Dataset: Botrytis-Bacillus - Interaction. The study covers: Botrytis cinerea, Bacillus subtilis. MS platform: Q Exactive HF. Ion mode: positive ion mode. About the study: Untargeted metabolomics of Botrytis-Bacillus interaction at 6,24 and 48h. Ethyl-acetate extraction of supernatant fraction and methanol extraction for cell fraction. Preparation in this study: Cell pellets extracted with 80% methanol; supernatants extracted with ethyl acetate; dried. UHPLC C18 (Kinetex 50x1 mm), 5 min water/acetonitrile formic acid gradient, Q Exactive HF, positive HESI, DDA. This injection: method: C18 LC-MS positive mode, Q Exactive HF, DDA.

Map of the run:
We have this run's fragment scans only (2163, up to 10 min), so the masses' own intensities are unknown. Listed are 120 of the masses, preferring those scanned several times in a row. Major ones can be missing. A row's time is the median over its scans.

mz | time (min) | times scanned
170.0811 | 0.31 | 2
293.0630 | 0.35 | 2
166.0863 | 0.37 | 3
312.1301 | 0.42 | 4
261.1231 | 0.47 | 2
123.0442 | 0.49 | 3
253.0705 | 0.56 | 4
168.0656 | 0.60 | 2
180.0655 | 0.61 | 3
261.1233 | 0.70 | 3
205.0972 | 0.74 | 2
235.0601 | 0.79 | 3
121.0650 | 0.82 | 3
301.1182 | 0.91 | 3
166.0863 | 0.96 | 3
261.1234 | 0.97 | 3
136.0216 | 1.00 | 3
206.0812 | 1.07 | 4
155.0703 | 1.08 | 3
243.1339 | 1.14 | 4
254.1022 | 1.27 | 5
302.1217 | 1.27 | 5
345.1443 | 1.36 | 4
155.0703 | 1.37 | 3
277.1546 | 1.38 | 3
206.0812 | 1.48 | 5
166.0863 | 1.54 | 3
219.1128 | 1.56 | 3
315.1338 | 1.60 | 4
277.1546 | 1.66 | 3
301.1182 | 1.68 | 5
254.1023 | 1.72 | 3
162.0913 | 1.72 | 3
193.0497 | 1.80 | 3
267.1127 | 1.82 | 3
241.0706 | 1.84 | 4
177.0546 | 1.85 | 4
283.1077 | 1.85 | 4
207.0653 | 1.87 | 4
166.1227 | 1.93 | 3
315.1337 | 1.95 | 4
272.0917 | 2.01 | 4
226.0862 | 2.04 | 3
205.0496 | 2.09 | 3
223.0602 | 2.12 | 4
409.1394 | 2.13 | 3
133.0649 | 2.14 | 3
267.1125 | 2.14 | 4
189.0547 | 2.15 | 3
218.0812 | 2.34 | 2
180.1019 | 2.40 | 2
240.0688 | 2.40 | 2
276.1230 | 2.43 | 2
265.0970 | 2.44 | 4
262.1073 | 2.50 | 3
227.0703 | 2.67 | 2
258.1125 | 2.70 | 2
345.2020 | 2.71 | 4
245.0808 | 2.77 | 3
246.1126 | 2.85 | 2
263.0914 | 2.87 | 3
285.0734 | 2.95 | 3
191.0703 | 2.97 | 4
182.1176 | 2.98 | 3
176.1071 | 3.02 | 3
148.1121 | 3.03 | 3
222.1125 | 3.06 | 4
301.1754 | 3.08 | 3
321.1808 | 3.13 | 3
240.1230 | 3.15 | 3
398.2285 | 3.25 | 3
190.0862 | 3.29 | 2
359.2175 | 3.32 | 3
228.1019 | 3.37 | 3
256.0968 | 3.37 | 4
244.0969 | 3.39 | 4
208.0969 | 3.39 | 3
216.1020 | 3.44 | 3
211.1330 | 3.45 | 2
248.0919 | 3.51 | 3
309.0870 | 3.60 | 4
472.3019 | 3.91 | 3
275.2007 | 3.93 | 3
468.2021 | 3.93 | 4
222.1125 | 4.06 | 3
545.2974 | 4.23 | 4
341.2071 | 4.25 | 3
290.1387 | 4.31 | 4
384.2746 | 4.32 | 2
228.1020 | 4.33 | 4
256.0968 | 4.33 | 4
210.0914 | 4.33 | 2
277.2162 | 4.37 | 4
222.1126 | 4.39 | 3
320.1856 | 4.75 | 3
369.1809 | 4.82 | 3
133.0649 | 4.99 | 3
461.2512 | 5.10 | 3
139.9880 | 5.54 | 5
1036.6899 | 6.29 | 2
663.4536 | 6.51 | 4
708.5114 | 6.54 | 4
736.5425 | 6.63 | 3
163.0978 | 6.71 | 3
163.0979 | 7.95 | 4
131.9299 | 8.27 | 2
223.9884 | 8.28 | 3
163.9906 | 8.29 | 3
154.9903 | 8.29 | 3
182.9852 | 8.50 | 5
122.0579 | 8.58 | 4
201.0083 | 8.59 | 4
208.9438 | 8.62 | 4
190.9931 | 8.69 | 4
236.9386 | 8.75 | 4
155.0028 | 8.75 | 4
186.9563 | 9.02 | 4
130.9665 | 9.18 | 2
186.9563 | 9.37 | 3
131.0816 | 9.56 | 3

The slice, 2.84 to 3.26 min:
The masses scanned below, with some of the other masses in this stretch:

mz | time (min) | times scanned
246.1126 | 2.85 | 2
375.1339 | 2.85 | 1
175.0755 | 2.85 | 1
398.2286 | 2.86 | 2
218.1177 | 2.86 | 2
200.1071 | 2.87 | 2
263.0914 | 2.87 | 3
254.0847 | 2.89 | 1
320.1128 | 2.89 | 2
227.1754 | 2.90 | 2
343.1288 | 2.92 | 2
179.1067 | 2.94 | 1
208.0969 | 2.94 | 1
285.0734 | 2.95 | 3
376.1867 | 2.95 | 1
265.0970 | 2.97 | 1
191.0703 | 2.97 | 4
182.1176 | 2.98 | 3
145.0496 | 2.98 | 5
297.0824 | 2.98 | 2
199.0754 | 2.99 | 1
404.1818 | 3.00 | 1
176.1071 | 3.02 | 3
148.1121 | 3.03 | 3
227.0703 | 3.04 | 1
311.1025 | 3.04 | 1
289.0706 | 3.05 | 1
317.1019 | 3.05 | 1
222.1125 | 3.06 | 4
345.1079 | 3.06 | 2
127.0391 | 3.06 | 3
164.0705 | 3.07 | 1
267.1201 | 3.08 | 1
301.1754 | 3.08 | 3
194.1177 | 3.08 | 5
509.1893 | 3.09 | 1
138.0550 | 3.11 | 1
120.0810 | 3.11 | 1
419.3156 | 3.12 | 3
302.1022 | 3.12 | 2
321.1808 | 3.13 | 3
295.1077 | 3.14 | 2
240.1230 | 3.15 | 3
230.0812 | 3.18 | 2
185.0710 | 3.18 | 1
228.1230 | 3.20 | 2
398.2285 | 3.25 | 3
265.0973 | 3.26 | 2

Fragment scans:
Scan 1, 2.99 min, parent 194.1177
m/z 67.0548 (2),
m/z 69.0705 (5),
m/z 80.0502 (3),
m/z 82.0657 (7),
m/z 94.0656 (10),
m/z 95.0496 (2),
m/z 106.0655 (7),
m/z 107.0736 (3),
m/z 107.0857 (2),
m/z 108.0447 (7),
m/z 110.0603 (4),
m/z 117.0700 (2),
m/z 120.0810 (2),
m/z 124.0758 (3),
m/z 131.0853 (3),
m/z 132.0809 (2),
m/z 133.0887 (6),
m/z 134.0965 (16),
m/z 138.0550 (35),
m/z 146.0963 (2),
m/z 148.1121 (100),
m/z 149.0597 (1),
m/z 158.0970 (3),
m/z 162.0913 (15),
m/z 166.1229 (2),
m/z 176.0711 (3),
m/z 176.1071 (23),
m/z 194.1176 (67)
Ion formula C11H16NO2+; adduct and structure open.
Fragment ions: m/z 194.1176 precursor; m/z 176.1071 C11H14NO+ loss of H2O; m/z 162.0913 C10H12NO+ loss of CH4O; m/z 148.1121 C10H14N+ loss of CH2O2; m/z 138.0550 C7H8NO2+ loss of C4H8; m/z 134.0965 C9H12N+ loss of C2H4O2; m/z 108.0447 C6H6NO+ loss of C5H10O; m/z 106.0655 C7H8N+ loss of C4H8O2; m/z 94.0656 C6H8N+; m/z 82.0657 C5H8N+; m/z 69.0705 C5H9+

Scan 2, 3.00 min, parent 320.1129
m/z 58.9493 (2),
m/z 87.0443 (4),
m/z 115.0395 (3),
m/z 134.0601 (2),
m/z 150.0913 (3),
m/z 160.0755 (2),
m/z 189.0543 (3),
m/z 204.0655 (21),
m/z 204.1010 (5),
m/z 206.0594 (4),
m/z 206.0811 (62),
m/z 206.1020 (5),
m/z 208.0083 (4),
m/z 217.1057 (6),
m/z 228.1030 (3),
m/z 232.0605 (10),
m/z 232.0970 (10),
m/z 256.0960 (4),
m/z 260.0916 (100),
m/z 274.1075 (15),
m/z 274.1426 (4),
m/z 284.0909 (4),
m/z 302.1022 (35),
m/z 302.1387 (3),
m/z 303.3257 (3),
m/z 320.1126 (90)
C16H18NO6+; most likely C16H17NO6 as [M+H]+. No structure assigned.
Fragment ions: m/z 320.1126 precursor; m/z 302.1022 C16H16NO5+ loss of H2O; m/z 274.1075 C15H16NO4+ loss of CH2O2; m/z 260.0916 C14H14NO4+ loss of C2H4O2; m/z 232.0970 C13H14NO3+ loss of C3H4O3; m/z 232.0605 C12H10NO4+ loss of C4H8O2; m/z 206.0811 C11H12NO3+; m/z 204.0655 C11H10NO3+; m/z 87.0443 C4H7O2+

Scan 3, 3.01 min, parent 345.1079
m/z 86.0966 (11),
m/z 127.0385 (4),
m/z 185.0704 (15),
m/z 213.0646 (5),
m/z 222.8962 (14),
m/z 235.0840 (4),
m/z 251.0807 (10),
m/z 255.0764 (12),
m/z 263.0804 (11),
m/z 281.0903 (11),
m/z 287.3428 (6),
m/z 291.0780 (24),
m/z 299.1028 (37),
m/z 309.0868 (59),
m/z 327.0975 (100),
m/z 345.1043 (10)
C17H17N2O6+; most likely C17H16N2O6 as [M+H]+. No structure assigned.
Candidates for C17H16N2O6 [M+H]+, with the chance of each: O=C(O)c1cc2c([nH]c3ccccc32)c(C(=O)CC(O)C(O)CO)n1 (in silico) (0.11); O=Cc1cc2c([nH]c3ccccc32)c(C(=O)C(O)C(O)C(O)CO)n1 (in silico) (0.03); not listed (0.86)
Fragment ions: m/z 327.0975 C17H15N2O5+ loss of H2O; m/z 309.0868 C17H13N2O4+ loss of 2 H2O; m/z 299.1028 C16H15N2O4+ loss of CH2O2; m/z 291.0780 C17H11N2O3+ loss of 3 H2O; m/z 281.0903 C13H15NO6+•; m/z 263.0804 C13H13NO5+•; m/z 255.0764 C14H11N2O3+ loss of C3H6O3; m/z 127.0385 C6H7O3+

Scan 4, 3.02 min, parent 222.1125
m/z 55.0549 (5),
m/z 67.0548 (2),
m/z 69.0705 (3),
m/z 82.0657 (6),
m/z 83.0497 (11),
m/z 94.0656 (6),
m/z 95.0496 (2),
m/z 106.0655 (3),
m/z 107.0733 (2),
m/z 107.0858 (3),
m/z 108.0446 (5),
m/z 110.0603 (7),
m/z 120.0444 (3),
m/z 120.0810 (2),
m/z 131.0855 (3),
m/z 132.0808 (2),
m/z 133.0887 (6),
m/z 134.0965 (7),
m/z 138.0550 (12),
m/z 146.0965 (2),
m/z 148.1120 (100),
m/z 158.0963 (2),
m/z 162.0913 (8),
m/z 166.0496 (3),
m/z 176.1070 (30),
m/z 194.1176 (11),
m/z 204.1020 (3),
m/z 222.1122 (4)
C12H16NO3+; most likely C12H15NO3 as [M+H]+. No structure assigned.
Candidates for C12H15NO3 [M+H]+, with the chance of each: CCC(C)C1C(=O)OCc2ccc(C=O)n21 (0.15); CC(C)CC1C(=O)OCc2ccc(C=O)n21 (0.12); Cc1ccc(C=O)n1C1C(=O)OC(C)C1C (in silico) (0.03); not listed (0.70)
Fragment ions: m/z 222.1122 precursor; m/z 194.1176 C11H16NO2+ loss of CO; m/z 176.1070 C11H14NO+ loss of CH2O2; m/z 162.0913 C10H12NO+ loss of C2H4O2; m/z 148.1120 C10H14N+ loss of C2H2O3; m/z 138.0550 C7H8NO2+ loss of C5H8O; m/z 134.0965 C9H12N+ loss of C3H4O3; m/z 110.0603 C6H8NO+; m/z 108.0446 C6H6NO+; m/z 94.0656 C6H8N+; m/z 83.0497 C5H7O+; m/z 82.0657 C5H8N+; m/z 55.0549 C4H7+

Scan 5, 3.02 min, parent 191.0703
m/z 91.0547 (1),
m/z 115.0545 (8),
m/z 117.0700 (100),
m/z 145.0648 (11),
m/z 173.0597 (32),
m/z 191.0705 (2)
Ion formula C11H11O3+; adduct and structure open.
Fragment ions: m/z 191.0705 precursor; m/z 173.0597 C11H9O2+ loss of H2O; m/z 145.0648 C10H9O+ loss of CH2O2; m/z 117.0700 C9H9+ loss of C2H2O3; m/z 115.0545 C9H7+ loss of C2H4O3

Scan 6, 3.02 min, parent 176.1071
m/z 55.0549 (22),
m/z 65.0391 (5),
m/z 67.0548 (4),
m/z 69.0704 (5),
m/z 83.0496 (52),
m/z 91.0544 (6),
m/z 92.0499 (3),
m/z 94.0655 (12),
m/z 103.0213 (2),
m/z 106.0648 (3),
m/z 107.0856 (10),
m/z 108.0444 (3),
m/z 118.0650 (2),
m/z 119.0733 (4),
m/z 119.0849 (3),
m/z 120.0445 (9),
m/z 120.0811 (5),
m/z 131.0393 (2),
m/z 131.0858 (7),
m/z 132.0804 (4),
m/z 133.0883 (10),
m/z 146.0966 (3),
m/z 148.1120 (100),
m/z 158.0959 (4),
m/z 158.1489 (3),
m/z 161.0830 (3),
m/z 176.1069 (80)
Ion formula C11H14NO+; adduct and structure open.
Fragment ions: m/z 176.1069 precursor; m/z 158.0959 C11H12N+ loss of H2O; m/z 148.1120 C10H14N+ loss of CO; m/z 132.0804 C9H10N+ loss of C2H4O; m/z 131.0858 C10H11+ loss of CH3NO; m/z 120.0811 C8H10N+ loss of C3H4O; m/z 120.0445 C7H6NO+ loss of C4H8; m/z 107.0856 C8H11+ loss of C3H3NO; m/z 94.0655 C6H8N+ loss of C5H6O; m/z 91.0544 C7H7+ loss of C4H7NO; m/z 83.0496 C5H7O+ loss of C6H7N; m/z 69.0704 C5H9+; m/z 65.0391 C5H5+; m/z 55.0549 C4H7+

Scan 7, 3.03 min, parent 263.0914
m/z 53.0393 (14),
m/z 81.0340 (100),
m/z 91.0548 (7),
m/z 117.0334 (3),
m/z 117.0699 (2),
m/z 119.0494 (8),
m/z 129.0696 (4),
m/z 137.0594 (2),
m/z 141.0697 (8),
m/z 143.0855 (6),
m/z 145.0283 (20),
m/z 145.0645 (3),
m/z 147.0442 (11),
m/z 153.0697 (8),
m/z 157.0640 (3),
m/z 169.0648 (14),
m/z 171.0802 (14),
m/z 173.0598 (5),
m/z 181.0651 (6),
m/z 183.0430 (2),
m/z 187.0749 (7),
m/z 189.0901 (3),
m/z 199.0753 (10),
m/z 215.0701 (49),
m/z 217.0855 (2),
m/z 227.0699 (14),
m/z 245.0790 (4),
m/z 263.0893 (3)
Ion formula C14H15O5+; adduct and structure open.
Fragment ions: m/z 263.0893 precursor; m/z 227.0699 C14H11O3+ loss of 2 H2O; m/z 215.0701 C13H11O3+ loss of CH4O2; m/z 199.0753 C13H11O2+ loss of CH2O2 + H2O; m/z 187.0749 C12H11O2+ loss of C2H4O3; m/z 181.0651 C13H9O+; m/z 173.0598 C11H9O2+ loss of C3H6O3; m/z 171.0802 C12H11O+ loss of C2H4O4; m/z 169.0648 C12H9O+ loss of C2H6O4; m/z 153.0697 C12H9+; m/z 147.0442 C9H7O2+; m/z 145.0283 C9H5O2+; m/z 143.0855 C11H11+; m/z 141.0697 C11H9+; m/z 119.0494 C8H7O+; m/z 91.0548 C7H7+; m/z 81.0340 C5H5O+; m/z 53.0393 C4H5+

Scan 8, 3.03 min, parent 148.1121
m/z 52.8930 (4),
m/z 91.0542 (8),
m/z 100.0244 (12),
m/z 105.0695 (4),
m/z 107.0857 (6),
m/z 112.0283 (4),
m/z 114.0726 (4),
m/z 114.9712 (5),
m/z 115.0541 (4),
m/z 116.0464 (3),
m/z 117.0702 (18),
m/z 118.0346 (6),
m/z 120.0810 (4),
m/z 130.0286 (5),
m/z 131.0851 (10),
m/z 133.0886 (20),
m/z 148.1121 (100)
Ion formula C10H14N+; adduct and structure open.
Candidates, with the chance of each: Ephedrine, CNC(C)C(O)c1ccccc1 as [M+H-H2O]+ (0.27); N-methyl-2-phenylpropan-1-imine, CN=CC(C)c1ccccc1 as [M+H]+ (0.03); not listed (0.70)
Fragment ions: m/z 148.1121 precursor; m/z 131.0851 C10H11+ loss of NH3; m/z 120.0810 C8H10N+ loss of C2H4; m/z 117.0702 C9H9+ loss of CH5N; m/z 107.0857 C8H11+ loss of C2H3N; m/z 105.0695 C8H9+ loss of C2H5N; m/z 91.0542 C7H7+ loss of C3H7N

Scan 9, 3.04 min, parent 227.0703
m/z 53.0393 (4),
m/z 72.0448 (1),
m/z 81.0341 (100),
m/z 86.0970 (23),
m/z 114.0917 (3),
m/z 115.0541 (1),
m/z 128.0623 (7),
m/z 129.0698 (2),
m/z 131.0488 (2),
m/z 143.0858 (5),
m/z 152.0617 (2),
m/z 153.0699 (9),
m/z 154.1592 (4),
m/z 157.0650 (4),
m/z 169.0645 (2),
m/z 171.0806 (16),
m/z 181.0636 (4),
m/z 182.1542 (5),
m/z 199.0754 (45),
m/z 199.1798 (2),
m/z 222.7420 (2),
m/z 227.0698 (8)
The ion is best explained as C14H11O3+.
Fragment ions: m/z 227.0698 precursor; m/z 199.0754 C13H11O2+ loss of CO; m/z 171.0806 C12H11O+ loss of C2O2; m/z 157.0650 C11H9O+ loss of C3H2O2; m/z 153.0699 C12H9+ loss of C2H2O3; m/z 143.0858 C11H11+ loss of C3O3; m/z 81.0341 C5H5O+; m/z 53.0393 C4H5+

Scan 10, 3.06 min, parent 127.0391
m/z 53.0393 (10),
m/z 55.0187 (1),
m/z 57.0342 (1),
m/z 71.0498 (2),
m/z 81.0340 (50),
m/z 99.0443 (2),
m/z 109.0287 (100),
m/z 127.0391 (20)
Ion formula C6H7O3+; adduct and structure open.
Fragment ions: m/z 127.0391 precursor; m/z 109.0287 C6H5O2+ loss of H2O; m/z 81.0340 C5H5O+ loss of CH2O2; m/z 53.0393 C4H5+ loss of C2H2O3

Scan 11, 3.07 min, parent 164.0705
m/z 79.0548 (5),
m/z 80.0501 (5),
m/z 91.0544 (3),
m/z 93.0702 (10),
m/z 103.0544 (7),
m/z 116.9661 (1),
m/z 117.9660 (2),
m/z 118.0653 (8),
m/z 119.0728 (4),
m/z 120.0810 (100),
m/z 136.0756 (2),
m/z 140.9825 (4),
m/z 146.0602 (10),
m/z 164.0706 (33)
C9H10NO2+; most likely C9H9NO2 as [M+H]+. No structure assigned.
Fragment ions: m/z 164.0706 precursor; m/z 146.0602 C9H8NO+ loss of H2O; m/z 120.0810 C8H10N+ loss of CO2; m/z 118.0653 C8H8N+ loss of CH2O2; m/z 103.0544 C8H7+ loss of CH3NO2; m/z 93.0702 C7H9+ loss of C2HNO2; m/z 80.0501 C5H6N+ loss of C4H4O2; m/z 79.0548 C6H7+ loss of C3H3NO2

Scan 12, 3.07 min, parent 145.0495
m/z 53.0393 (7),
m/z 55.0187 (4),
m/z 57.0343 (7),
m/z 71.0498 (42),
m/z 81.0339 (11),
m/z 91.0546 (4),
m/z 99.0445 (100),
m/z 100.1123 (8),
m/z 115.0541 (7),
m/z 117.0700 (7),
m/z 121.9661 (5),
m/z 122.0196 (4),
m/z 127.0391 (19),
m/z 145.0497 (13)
Ion formula C6H9O4+; adduct and structure open. May be an in-source fragment.
Fragment ions: m/z 145.0497 precursor; m/z 127.0391 C6H7O3+ loss of H2O; m/z 99.0445 C5H7O2+ loss of CH2O2; m/z 81.0339 C5H5O+ loss of CH2O2 + H2O; m/z 71.0498 C4H7O+ loss of C2H2O3; m/z 57.0343 C3H5O+ loss of C3H4O3; m/z 53.0393 C4H5+ loss of C2H4O4

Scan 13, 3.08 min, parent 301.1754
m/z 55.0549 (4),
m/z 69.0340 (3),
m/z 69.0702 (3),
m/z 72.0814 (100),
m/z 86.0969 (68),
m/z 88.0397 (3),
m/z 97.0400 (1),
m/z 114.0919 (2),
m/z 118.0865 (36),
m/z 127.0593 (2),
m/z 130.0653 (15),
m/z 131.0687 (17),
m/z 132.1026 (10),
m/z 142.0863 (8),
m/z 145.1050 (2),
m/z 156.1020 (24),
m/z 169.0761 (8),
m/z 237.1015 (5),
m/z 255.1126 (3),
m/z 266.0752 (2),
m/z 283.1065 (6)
C14H25N2O5+; most likely C14H24N2O5 as [M+H]+. No structure assigned. Class: Carboxylic acids and derivatives.
Fragment ions: m/z 169.0761 C11H9N2+; m/z 156.1020 C8H14NO2+; m/z 142.0863 C7H12NO2+; m/z 132.1026 C6H14NO2+; m/z 130.0653 C9H8N+; m/z 118.0865 C5H12NO2+; m/z 86.0969 C5H12N+; m/z 72.0814 C4H10N+; m/z 55.0549 C4H7+

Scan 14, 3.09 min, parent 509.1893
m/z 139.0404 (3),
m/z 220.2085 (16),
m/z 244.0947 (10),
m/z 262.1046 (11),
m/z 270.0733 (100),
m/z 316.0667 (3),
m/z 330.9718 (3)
Ranked ion formulas (unconfirmed): C25H30N2NaO8+ 0.22.

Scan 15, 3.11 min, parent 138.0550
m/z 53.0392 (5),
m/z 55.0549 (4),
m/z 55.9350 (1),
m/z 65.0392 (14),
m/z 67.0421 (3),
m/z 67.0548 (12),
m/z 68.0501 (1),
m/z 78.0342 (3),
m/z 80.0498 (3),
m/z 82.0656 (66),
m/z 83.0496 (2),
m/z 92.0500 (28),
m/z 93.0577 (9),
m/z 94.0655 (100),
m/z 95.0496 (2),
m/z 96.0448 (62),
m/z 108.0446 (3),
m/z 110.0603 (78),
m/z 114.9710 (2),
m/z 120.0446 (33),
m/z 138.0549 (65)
Ion formula C7H8NO2+; adduct and structure open. Class: Pyridines and derivatives.
Fragment ions: m/z 138.0549 precursor; m/z 120.0446 C7H6NO+ loss of H2O; m/z 110.0603 C6H8NO+ loss of CO; m/z 96.0448 C5H6NO+ loss of C2H2O; m/z 94.0655 C6H8N+ loss of CO2; m/z 92.0500 C6H6N+ loss of CH2O2; m/z 82.0656 C5H8N+ loss of C2O2; m/z 67.0548 C5H7+ loss of C2HNO2; m/z 65.0392 C5H5+ loss of C2H3NO2; m/z 53.0392 C4H5+ loss of C3H3NO2

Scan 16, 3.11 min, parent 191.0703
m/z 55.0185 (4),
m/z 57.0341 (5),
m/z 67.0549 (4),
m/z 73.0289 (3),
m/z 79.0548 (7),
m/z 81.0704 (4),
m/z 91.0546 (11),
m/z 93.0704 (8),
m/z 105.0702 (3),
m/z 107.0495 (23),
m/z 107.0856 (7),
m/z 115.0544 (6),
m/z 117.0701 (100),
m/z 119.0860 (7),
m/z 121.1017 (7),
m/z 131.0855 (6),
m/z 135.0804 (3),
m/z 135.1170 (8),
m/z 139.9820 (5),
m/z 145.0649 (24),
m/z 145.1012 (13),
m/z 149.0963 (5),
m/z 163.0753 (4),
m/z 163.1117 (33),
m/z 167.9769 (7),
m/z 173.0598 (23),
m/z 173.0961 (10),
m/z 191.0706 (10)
Ion formula C11H11O3+; adduct and structure open. This scan alone may not settle the call.
Fragment ions: m/z 191.0706 precursor; m/z 173.0598 C11H9O2+ loss of H2O; m/z 163.0753 C10H11O2+ loss of CO; m/z 145.0649 C10H9O+ loss of CH2O2; m/z 119.0860 C9H11+ loss of C2O3; m/z 117.0701 C9H9+ loss of C2H2O3; m/z 115.0544 C9H7+ loss of C2H4O3; m/z 107.0856 C8H11+ loss of C3O3; m/z 107.0495 C7H7O+ loss of C4H4O2; m/z 93.0704 C7H9+ loss of C4H2O3; m/z 91.0546 C7H7+; m/z 79.0548 C6H7+; m/z 67.0549 C5H7+; m/z 57.0341 C3H5O+

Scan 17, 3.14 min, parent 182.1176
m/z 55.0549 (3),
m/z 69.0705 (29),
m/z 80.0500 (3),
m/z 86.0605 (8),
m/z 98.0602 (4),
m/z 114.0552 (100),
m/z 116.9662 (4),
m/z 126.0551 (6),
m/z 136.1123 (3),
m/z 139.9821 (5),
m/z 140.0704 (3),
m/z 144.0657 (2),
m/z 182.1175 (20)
Ion formula C10H16NO2+; adduct and structure open.
Fragment ions: m/z 182.1175 precursor; m/z 126.0551 C6H8NO2+ loss of C4H8; m/z 114.0552 C5H8NO2+ loss of C5H8; m/z 98.0602 C5H8NO+ loss of C5H8O; m/z 86.0605 C4H8NO+ loss of C6H8O; m/z 69.0705 C5H9+

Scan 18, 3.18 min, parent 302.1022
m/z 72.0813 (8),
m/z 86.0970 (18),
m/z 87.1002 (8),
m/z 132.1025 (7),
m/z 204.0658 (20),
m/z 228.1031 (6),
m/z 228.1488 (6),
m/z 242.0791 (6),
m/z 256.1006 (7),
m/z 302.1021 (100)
Ion formula C16H16NO5+; adduct and structure open. This scan alone may not settle the call.

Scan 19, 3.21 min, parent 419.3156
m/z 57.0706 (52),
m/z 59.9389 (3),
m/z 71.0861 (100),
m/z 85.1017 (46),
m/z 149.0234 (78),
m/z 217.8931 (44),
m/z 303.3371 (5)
C26H43O4+; most likely C26H42O4 as [M+H]+. No structure assigned. Class: Benzene and substituted derivatives.
Fragment ions: m/z 149.0234 C8H5O3+; m/z 85.1017 C6H13+; m/z 71.0861 C5H11+; m/z 57.0706 C4H9+

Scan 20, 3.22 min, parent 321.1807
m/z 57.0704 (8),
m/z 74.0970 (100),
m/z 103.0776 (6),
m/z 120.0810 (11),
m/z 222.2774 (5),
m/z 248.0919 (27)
C17H25N2O4+; most likely C17H24N2O4 as [M+H]+. No structure assigned.
Fragment ions: m/z 248.0919 C13H14NO4+ loss of C4H11N; m/z 120.0810 C8H10N+; m/z 74.0970 C4H12N+; m/z 57.0704 C4H9+

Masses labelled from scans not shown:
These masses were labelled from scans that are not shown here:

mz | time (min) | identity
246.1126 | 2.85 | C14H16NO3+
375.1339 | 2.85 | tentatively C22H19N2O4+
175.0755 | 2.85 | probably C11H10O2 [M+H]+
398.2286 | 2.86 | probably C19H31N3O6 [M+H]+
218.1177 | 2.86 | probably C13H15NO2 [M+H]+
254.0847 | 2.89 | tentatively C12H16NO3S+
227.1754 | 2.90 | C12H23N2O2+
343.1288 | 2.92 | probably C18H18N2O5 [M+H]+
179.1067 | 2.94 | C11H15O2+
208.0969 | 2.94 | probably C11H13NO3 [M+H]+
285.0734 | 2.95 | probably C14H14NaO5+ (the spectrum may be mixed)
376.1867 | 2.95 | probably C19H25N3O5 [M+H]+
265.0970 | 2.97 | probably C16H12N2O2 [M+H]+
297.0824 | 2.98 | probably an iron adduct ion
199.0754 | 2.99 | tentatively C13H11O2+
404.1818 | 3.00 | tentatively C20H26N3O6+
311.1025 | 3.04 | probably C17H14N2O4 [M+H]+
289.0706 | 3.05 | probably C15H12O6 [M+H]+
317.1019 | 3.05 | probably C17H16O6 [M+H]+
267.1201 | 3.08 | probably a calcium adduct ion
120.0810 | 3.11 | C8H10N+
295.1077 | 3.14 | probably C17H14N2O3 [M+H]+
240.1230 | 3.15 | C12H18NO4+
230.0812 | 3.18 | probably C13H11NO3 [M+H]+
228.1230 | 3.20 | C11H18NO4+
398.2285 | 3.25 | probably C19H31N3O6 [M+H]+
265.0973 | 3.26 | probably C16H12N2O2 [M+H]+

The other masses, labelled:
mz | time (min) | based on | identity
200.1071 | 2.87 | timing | probably [M+H-H2O]+ of the molecule that gives 218.1177 (C13H15NO2)
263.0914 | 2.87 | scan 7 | C14H15O5+
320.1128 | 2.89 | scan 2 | probably C16H17NO6 [M+H]+
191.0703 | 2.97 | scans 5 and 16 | C11H11O3+
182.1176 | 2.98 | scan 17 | C10H16NO2+
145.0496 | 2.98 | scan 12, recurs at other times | C6H9O4+ (perhaps background, or a peak's tail)
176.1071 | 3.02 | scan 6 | C11H14NO+
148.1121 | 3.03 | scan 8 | C10H14N+
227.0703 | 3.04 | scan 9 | C14H11O3+
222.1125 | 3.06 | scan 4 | probably C12H15NO3 [M+H]+
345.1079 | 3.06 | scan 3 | probably C17H16N2O6 [M+H]+
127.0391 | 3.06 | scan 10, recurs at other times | C6H7O3+ (perhaps background, or a peak's tail)
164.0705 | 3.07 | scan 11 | probably C9H9NO2 [M+H]+
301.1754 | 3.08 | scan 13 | probably C14H24N2O5 [M+H]+
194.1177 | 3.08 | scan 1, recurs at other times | C11H16NO2+ (perhaps background, or a peak's tail)
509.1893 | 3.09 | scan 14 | no label
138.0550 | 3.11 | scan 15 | C7H8NO2+
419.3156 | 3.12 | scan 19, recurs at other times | probably C26H42O4 [M+H]+ (perhaps background, or a peak's tail)
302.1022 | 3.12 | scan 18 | probably C16H16NO5+
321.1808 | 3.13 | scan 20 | probably C17H24N2O4 [M+H]+
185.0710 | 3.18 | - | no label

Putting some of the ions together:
- At 2.86 min, 2 masses probably come from one molecule, C13H15NO2: 218.1177 [M+H]+ and 200.1071 [M+H-H2O]+.